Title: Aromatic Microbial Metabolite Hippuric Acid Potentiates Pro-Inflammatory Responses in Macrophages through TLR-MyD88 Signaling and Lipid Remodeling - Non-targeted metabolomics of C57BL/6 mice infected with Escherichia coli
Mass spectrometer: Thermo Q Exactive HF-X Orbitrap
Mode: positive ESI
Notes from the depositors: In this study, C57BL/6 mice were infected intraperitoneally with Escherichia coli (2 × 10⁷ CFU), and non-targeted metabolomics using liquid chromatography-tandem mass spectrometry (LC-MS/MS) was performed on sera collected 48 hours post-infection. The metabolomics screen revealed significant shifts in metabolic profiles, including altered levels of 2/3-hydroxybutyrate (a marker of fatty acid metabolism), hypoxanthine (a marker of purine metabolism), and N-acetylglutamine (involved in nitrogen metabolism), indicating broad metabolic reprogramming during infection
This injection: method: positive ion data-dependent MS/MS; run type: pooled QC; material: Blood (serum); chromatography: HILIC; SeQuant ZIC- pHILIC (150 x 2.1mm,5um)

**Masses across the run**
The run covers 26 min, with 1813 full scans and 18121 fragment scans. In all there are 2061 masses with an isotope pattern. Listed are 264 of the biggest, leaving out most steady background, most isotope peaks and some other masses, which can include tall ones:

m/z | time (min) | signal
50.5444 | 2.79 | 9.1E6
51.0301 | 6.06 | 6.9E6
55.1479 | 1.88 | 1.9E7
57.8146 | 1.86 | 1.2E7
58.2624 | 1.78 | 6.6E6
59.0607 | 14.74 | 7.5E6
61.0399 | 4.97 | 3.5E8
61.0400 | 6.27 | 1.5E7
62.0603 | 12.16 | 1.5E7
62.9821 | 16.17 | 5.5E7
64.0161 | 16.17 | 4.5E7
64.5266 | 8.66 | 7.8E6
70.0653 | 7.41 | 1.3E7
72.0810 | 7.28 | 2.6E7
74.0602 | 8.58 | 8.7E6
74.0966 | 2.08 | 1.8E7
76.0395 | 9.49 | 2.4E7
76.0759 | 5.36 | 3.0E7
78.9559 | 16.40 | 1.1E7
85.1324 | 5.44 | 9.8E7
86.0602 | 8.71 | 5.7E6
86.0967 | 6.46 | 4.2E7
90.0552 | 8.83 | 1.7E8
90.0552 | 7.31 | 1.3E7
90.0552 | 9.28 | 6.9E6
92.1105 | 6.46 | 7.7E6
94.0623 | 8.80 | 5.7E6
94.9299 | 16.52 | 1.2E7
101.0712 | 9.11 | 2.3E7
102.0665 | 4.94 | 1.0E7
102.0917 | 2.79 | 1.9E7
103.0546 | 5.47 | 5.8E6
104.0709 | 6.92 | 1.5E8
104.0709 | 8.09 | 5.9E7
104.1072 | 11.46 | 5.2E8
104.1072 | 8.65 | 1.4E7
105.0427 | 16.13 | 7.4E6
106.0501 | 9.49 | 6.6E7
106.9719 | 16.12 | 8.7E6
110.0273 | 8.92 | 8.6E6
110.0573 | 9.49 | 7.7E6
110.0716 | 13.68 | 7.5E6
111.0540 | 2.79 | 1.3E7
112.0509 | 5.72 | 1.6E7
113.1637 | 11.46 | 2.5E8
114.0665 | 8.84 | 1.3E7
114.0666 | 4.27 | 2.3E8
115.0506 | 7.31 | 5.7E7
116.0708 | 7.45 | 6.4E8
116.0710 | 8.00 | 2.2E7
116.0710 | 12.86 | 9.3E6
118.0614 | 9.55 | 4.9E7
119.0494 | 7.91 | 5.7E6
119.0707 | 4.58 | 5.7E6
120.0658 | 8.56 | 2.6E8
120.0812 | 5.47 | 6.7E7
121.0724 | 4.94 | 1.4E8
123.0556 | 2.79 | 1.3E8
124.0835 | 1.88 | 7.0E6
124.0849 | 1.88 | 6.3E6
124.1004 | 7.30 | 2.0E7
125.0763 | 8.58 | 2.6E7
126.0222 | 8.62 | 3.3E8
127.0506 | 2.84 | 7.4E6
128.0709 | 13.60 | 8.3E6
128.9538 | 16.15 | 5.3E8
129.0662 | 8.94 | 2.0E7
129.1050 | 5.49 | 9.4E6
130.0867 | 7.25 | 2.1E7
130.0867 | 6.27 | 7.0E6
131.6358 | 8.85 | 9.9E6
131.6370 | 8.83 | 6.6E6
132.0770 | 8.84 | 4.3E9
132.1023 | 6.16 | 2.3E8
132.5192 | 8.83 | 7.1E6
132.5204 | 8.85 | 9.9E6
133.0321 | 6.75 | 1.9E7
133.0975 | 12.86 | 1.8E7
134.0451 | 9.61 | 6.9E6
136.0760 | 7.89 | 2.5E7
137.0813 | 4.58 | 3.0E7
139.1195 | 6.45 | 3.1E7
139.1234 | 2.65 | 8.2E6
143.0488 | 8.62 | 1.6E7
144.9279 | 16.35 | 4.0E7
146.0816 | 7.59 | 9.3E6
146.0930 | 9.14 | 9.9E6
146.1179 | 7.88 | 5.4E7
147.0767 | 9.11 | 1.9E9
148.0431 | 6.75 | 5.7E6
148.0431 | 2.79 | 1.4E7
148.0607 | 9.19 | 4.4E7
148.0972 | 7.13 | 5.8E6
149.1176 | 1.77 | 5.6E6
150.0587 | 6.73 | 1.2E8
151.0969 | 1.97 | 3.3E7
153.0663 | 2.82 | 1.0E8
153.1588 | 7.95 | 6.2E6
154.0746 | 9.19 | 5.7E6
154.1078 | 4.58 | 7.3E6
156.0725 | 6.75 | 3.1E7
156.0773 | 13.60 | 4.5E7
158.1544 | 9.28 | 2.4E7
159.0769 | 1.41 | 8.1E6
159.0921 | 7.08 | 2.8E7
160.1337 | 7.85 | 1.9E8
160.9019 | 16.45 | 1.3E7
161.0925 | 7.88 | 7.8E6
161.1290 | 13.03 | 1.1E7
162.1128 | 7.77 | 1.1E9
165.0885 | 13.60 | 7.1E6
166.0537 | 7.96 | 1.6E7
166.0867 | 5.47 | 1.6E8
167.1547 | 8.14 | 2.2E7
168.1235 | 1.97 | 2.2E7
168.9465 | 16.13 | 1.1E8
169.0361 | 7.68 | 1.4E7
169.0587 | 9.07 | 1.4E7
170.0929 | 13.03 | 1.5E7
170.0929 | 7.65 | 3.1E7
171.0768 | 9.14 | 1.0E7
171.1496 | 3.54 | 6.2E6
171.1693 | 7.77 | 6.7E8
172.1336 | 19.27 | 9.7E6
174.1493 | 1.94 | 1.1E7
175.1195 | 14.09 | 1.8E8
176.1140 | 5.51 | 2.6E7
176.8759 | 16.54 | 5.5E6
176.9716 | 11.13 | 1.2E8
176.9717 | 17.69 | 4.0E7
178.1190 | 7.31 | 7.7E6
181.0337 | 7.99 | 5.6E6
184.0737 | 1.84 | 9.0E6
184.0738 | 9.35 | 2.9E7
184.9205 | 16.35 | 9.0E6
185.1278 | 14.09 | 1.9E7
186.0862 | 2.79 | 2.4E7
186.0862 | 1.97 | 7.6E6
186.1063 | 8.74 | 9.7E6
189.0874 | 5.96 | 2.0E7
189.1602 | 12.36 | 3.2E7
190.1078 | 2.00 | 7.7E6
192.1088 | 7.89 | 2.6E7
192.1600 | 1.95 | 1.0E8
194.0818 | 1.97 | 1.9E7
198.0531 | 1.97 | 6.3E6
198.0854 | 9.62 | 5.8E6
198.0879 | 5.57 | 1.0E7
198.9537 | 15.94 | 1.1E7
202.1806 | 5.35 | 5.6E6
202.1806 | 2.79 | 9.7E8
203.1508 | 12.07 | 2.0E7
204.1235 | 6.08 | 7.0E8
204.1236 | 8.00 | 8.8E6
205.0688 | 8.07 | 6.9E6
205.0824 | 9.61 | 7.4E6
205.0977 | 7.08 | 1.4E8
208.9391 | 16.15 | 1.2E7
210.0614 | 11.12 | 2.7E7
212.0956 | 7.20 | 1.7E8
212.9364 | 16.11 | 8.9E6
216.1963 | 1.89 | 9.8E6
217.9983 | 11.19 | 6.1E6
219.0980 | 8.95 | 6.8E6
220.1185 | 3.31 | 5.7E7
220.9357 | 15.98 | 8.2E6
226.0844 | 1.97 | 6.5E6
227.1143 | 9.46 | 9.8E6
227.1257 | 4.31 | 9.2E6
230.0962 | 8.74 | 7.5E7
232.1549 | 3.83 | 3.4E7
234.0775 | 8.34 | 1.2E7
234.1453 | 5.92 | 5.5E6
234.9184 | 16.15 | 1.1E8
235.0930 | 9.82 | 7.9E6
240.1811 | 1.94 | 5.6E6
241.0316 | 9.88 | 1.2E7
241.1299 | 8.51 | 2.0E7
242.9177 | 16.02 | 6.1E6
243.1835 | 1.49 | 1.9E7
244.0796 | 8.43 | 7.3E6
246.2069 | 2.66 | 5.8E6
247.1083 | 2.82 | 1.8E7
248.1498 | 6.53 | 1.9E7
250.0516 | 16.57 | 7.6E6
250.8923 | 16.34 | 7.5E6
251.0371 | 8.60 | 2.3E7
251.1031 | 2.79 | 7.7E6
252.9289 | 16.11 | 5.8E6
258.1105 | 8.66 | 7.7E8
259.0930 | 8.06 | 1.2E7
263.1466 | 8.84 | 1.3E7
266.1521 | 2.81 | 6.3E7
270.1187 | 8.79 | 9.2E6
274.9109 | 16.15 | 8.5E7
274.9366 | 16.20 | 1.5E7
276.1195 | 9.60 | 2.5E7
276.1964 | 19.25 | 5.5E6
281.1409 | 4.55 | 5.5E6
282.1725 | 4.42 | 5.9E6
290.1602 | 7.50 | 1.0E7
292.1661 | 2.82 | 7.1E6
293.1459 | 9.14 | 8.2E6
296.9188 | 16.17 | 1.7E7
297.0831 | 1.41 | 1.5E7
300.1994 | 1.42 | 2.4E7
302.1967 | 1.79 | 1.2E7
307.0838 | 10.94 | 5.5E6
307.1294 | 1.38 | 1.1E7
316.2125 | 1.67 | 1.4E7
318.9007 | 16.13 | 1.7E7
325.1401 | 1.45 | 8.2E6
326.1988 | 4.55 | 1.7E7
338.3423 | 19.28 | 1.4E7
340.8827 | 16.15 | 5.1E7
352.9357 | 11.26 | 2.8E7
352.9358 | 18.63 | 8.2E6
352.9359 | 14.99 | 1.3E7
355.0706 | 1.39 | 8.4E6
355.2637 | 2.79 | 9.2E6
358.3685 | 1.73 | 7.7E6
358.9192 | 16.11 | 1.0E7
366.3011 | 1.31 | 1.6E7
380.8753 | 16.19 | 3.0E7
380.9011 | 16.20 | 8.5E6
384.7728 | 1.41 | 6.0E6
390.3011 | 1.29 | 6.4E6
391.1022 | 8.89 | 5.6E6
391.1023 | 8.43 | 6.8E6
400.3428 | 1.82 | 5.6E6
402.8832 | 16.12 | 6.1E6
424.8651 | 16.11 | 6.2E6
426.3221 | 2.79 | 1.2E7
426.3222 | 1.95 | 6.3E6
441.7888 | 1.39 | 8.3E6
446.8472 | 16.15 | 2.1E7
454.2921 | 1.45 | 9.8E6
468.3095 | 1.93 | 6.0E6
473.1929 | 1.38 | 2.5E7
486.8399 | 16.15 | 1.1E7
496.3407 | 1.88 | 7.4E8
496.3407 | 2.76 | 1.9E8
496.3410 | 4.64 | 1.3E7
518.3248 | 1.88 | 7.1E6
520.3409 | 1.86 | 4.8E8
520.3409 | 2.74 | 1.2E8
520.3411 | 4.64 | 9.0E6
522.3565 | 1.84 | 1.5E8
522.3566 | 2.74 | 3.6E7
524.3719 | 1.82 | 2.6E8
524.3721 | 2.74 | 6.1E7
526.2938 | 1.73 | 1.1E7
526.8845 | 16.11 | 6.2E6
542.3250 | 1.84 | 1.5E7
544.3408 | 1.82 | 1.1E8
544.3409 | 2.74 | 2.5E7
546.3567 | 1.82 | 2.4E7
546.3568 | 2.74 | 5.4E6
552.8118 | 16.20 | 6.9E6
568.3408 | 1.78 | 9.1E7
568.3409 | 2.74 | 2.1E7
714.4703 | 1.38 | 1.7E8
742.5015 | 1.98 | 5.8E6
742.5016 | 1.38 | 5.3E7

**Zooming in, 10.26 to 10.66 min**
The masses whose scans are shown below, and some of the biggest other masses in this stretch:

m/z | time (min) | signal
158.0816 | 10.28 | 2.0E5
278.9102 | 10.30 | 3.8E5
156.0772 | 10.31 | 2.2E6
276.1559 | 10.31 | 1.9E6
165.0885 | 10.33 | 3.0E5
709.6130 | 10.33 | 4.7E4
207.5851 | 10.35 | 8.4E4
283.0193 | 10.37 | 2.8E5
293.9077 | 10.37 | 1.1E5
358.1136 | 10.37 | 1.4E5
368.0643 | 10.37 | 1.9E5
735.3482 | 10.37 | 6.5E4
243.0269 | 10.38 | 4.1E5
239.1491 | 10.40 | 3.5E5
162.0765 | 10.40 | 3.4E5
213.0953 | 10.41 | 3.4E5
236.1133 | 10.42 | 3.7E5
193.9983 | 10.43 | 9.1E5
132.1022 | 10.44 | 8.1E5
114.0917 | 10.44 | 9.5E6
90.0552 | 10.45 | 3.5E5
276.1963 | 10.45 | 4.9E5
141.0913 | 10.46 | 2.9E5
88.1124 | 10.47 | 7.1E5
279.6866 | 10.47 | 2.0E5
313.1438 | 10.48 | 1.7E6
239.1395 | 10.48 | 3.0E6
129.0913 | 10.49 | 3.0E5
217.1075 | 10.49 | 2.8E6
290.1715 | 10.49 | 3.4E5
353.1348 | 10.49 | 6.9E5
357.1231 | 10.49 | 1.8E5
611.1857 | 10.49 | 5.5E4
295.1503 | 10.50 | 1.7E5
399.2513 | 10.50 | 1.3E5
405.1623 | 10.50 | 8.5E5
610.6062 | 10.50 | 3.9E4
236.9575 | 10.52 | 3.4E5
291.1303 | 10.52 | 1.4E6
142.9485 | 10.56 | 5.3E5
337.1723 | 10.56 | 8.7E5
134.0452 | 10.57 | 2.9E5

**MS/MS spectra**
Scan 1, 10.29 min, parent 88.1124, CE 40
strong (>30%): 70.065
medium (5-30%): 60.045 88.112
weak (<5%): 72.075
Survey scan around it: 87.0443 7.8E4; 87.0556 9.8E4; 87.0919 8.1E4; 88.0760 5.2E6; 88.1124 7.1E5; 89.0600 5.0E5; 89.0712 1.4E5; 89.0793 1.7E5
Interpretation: Ion formula probably C5H14N+. The spectrum may be mixed.

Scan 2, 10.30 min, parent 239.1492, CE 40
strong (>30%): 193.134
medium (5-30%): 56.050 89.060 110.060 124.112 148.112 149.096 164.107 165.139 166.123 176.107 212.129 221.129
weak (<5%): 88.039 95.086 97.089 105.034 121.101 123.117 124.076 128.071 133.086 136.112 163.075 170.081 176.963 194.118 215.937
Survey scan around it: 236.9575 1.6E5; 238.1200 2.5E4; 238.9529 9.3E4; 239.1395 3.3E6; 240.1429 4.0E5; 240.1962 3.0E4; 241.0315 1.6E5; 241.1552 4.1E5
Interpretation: By mass alone: 166.123 C10H16NO+, 165.139 C10H17N2+, 164.107 C10H14NO+, 124.112 C8H14N+, 110.060 C6H8NO+, 89.060 C4H9O2+, 56.050 C3H6N+. The spectrum may be mixed.

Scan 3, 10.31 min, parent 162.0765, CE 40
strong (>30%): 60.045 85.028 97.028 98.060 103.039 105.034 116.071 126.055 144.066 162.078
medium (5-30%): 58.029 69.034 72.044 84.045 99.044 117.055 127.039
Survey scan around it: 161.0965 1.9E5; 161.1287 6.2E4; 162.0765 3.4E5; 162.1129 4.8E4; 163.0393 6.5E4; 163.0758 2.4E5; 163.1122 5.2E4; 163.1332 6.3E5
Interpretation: Neutral losses: H2O to 144.066, 2 H2O to 126.055, CH2O2 to 116.071, CH2O2 + H2O to 98.060. By mass alone: 144.066 C6H10NO3+, 117.055 C5H9O3+, 116.071 C5H10NO2+, 103.039 C4H7O3+, 99.044 C5H7O2+, 98.060 C5H8NO+, 85.028 C4H5O2+, 84.045 C4H6NO+, 72.044 C3H6NO+, 69.034 C4H5O+, 60.045 C2H6NO+, 58.029 C2H4NO+.

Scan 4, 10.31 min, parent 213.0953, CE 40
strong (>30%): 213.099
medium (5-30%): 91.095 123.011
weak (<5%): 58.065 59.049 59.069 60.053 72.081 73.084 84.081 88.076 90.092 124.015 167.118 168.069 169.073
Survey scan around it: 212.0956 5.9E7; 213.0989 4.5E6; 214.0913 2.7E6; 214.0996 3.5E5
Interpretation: By mass alone: 90.092 C4H12NO+, 88.076 C4H10NO+, 59.049 C3H7O+, 58.065 C3H8N+. The spectrum may be mixed.

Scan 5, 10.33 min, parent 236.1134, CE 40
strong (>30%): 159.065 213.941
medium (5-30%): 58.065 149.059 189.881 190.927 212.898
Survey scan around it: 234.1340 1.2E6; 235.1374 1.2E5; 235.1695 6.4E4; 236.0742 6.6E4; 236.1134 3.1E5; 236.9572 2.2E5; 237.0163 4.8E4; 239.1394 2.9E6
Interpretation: Tentatively triacetin, CC(=O)OCC(COC(C)=O)OC(C)=O (C9H14O6, [M+NH4]+).

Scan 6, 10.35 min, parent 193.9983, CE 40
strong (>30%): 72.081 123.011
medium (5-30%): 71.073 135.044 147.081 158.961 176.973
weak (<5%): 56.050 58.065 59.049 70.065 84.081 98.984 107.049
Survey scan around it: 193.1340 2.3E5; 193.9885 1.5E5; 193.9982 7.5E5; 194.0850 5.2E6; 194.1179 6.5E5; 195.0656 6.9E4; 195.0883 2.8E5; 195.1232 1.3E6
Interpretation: CH10NO6P2+; most likely CH6O6P2 as [M+NH4]+. No structure assigned. The spectrum may be mixed.

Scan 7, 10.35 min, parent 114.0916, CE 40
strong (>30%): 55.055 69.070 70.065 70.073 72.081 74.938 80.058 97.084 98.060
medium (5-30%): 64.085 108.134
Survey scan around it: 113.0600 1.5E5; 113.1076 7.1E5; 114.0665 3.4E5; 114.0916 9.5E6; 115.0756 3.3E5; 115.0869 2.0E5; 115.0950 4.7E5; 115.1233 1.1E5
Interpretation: C6H12NO+; most likely C6H11NO as [M+H]+. No structure assigned. Much of the strong signal is not assigned to this ion.

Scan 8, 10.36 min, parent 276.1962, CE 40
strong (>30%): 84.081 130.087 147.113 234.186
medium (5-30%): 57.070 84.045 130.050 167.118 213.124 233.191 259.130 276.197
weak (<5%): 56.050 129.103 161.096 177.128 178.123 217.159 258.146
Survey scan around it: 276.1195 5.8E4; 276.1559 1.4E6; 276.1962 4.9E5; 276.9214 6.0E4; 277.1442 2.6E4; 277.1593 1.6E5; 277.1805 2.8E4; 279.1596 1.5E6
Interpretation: Ion formula probably C17H26NO2+. A better scan would help confirm this. Estimated probability 0.89. The spectrum may be mixed.
Peaks:
  m/z 57.070 C4H9+
  m/z 84.045 C4H6NO+ loss of C13H20O
  m/z 84.081 C5H10N+ loss of C12H16O2
  m/z 130.087 C6H12NO2+ loss of C11H14
  m/z 233.191 C16H25O+ loss of HNCO
  m/z 234.186 C15H24NO+ loss of C2H2O
  m/z 276.197 C17H26NO2+ (precursor)

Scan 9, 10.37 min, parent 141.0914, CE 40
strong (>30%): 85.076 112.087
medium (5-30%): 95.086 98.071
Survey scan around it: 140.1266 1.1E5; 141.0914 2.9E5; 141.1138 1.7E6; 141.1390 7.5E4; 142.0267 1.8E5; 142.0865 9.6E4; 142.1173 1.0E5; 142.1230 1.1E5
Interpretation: C8H13O2+; most likely C8H12O2 as [M+H]+. No structure assigned. The spectrum may be mixed.

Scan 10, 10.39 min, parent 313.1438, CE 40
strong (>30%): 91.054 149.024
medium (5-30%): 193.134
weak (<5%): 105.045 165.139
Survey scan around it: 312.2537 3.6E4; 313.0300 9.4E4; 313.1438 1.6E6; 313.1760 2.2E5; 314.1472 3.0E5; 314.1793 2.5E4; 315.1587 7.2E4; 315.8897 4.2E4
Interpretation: Likely Benzyl butyl phthalate, CCCCOC(=O)c1ccccc1C(=O)OCc1ccccc1 or a close isomer (C19H20O4, [M+H]+). Estimated probability 0.86. Likely class: Benzene and substituted derivatives.
Peaks:
  m/z 91.054 C7H7+
  m/z 149.024 C8H5O3+ loss of C11H16O

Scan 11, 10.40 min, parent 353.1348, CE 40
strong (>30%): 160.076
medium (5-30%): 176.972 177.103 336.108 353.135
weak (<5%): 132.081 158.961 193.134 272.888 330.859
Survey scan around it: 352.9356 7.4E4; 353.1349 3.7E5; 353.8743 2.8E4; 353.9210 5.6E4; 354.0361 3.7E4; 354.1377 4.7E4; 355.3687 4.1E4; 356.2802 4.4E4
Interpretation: Composition C16H21N2O7+; not identified further. Estimated probability 1.00.
Peaks:
  m/z 160.076 C10H10NO+ loss of C6H11NO6
  m/z 177.103 C10H13N2O+ loss of C6H8O6
  m/z 336.108 C16H18NO7+ loss of NH3
  m/z 353.135 C16H21N2O7+ (precursor)

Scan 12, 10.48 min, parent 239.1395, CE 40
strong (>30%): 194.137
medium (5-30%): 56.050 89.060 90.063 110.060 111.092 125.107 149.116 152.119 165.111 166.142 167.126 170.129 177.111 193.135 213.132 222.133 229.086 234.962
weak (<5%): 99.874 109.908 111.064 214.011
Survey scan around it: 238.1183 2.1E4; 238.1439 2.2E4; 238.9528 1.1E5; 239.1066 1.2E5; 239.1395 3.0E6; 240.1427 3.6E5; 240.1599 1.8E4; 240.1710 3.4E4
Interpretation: Ion formula probably C12H19N2O3+. This ion alone may not settle the call. Much of the strong signal is not assigned to this ion.

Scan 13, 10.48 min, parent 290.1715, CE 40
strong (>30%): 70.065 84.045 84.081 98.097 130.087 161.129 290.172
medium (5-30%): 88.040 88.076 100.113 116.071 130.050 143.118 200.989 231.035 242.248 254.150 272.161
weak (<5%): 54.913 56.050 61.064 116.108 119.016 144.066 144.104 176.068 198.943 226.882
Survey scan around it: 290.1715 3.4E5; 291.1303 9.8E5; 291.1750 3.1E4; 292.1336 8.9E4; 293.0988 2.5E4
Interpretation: C12H24N3O5+; most likely C12H23N3O5 as [M+H]+. No structure assigned. Estimated probability 0.99. Likely class: Carboxylic acids and derivatives.
Chance of each structure for C12H23N3O5 [M+H]+:
  CNCCCCC(NC(=O)CCC(N)C(=O)O)C(=O)O (in silico) 15%
  none of these 85%
Peaks:
  m/z 56.050 C3H6N+
  m/z 70.065 C4H8N+
  m/z 84.045 C4H6NO+
  m/z 84.081 C5H10N+
  m/z 88.040 C3H6NO2+
  m/z 88.076 C4H10NO+
  m/z 98.097 C6H12N+ loss of C6H12N2O5
  m/z 100.113 C6H14N+ loss of C6H10N2O5
  m/z 116.071 C5H10NO2+ loss of C7H14N2O3
  m/z 116.108 C6H14NO+ loss of C6H10N2O4
  m/z 130.050 C5H8NO3+ loss of C7H16N2O2
  m/z 130.087 C6H12NO2+ loss of C6H12N2O3
  m/z 143.118 C7H15N2O+ loss of C5H9NO4
  m/z 144.066 C6H10NO3+ loss of C6H14N2O2
  m/z 161.129 C7H17N2O2+ loss of C5H7NO3
  m/z 176.068 C5H10N3O4+ loss of C7H14O
  m/z 254.150 C12H20N3O3+ loss of 2 H2O
  m/z 272.161 C12H22N3O4+ loss of H2O
  m/z 290.172 C12H24N3O5+ (precursor)

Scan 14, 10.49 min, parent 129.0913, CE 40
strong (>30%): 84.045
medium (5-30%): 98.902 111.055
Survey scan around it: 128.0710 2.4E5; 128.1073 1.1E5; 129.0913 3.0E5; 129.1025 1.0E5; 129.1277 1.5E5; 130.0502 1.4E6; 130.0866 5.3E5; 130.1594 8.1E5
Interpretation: C7H13O2+; most likely C7H12O2 as [M+H]+. No structure assigned. Much of the strong signal is not assigned to this ion. The spectrum may be mixed.

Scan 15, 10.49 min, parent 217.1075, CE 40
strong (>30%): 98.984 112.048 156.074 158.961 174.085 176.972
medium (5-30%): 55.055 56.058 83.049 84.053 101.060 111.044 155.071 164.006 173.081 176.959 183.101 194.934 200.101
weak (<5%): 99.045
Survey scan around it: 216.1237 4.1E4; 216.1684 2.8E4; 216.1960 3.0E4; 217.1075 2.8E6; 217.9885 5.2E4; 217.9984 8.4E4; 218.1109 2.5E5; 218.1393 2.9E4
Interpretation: Composition C10H17O5+; not identified further. This ion alone may not settle the call. Much of the strong signal is not assigned to this ion.

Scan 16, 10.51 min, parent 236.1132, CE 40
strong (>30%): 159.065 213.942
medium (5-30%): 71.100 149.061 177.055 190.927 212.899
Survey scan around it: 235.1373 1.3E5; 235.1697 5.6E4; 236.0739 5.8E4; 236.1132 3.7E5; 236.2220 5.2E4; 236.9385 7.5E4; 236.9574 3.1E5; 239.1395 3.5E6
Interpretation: Tentatively triacetin, CC(=O)OCC(COC(C)=O)OC(C)=O (C9H14O6, [M+NH4]+).

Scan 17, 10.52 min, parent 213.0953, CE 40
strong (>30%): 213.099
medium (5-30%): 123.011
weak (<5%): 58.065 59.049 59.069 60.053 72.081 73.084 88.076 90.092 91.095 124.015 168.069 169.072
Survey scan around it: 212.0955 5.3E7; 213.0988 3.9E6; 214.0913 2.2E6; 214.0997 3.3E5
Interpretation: By mass alone: 169.072 C6H9N4O2+, 90.092 C4H12NO+, 88.076 C4H10NO+, 59.049 C3H7O+, 58.065 C3H8N+. The spectrum may be mixed.

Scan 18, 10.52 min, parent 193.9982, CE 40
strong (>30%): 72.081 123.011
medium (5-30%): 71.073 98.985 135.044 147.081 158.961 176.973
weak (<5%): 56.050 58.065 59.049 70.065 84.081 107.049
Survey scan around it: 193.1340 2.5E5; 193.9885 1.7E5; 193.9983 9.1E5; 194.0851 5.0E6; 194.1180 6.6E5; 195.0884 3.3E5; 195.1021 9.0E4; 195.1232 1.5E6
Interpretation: CH10NO6P2+; most likely CH6O6P2 as [M+NH4]+. No structure assigned. The spectrum may be mixed.

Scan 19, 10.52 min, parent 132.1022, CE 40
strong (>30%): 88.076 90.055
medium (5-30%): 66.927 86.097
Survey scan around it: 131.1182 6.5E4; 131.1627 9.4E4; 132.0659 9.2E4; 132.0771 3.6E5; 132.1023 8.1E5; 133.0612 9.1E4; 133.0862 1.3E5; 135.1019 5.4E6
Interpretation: C6H14NO2+; most likely C6H13NO2 as [M+H]+. No structure assigned. Estimated probability 0.78. Likely class: Carboxylic acids and derivatives.
Chance of each structure for C6H13NO2 [M+H]+:
  2-(propan-2-ylamino)propanoic acid, CC(C)NC(C)C(=O)O 11%
  propan-2-yl (2S)-2-aminopropanoate, CC(C)OC(=O)C(C)N 6%
  2-(propylamino)propanoic acid, CCCNC(C)C(=O)O 4%
  none of these 79%
Peaks:
  m/z 86.097 C5H12N+ loss of CH2O2
  m/z 88.076 C4H10NO+ loss of C2H4O
  m/z 90.055 C3H8NO2+ loss of C3H6

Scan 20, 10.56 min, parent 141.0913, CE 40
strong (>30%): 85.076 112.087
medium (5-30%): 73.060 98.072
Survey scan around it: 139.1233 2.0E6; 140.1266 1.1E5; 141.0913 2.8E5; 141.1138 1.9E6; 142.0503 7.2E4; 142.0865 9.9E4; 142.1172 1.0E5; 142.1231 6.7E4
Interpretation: C8H13O2+; most likely C8H12O2 as [M+H]+. No structure assigned. The spectrum may be mixed.

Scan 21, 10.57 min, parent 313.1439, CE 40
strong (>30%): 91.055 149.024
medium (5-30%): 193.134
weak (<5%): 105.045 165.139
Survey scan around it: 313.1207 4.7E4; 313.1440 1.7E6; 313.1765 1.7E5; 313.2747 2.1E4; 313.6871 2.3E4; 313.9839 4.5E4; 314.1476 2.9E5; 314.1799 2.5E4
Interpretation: Likely Benzyl butyl phthalate, CCCCOC(=O)c1ccccc1C(=O)OCc1ccccc1 or a close isomer (C19H20O4, [M+H]+). Estimated probability 0.86. Likely class: Benzene and substituted derivatives.
Peaks:
  m/z 91.055 C7H7+
  m/z 149.024 C8H5O3+ loss of C11H16O

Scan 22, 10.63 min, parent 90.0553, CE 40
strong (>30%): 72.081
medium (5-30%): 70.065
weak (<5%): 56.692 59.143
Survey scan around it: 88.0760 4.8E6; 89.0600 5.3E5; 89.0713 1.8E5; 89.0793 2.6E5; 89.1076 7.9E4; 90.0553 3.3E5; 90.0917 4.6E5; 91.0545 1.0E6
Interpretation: Composition C3H8NO2+; not identified further. Much of the strong signal is not assigned to this ion. The spectrum may be mixed.

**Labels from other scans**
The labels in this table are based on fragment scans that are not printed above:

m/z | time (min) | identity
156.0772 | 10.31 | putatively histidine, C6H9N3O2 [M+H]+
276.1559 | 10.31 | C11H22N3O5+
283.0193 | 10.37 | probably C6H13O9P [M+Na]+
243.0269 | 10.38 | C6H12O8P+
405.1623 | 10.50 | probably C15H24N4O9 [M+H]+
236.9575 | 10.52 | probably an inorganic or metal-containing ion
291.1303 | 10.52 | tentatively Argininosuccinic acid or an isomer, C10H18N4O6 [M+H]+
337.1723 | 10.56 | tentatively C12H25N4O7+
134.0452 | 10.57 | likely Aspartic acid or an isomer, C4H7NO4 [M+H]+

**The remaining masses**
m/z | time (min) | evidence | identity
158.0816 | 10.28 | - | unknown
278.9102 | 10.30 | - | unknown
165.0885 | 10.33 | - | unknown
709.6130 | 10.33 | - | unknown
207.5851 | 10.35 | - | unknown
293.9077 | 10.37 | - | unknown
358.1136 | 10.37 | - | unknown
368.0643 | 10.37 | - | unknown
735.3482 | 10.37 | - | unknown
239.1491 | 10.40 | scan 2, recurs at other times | unknown (perhaps background, or a peak's tail)
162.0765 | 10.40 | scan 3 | unknown
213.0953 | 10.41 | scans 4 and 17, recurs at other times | unknown (perhaps background, or a peak's tail)
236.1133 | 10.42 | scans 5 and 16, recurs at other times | tentatively triacetin, C9H14O6 [M+NH4]+ (perhaps background, or a peak's tail)
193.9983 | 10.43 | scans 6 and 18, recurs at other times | probably CH6O6P2 [M+NH4]+ (the spectrum may be mixed) (perhaps background, or a peak's tail)
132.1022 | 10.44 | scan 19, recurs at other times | probably C6H13NO2 [M+H]+ (perhaps background, or a peak's tail)
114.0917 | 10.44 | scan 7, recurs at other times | probably C6H11NO [M+H]+ (the spectrum may be mixed) (perhaps background, or a peak's tail)
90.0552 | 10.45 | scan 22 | probably C3H8NO2+ (the spectrum may be mixed)
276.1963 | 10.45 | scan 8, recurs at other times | tentatively C17H26NO2+ (the spectrum may be mixed) (perhaps background, or a peak's tail)
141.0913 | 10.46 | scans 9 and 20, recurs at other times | probably C8H12O2 [M+H]+ (the spectrum may be mixed) (perhaps background, or a peak's tail)
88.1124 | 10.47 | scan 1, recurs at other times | tentatively C5H14N+ (the spectrum may be mixed) (perhaps background, or a peak's tail)
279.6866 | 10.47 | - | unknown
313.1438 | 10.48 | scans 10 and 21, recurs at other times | likely Benzyl butyl phthalate or an isomer, C19H20O4 [M+H]+, usually a lab contaminant (perhaps background, or a peak's tail)
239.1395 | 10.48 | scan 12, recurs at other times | tentatively C12H19N2O3+ (the spectrum may be mixed) (perhaps background, or a peak's tail)
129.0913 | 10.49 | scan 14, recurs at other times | probably C7H12O2 [M+H]+ (the spectrum may be mixed) (perhaps background, or a peak's tail)
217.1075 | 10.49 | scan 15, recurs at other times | probably C10H17O5+ (the spectrum may be mixed) (perhaps background, or a peak's tail)
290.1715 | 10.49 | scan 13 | probably C12H23N3O5 [M+H]+
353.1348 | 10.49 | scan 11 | C16H21N2O7+
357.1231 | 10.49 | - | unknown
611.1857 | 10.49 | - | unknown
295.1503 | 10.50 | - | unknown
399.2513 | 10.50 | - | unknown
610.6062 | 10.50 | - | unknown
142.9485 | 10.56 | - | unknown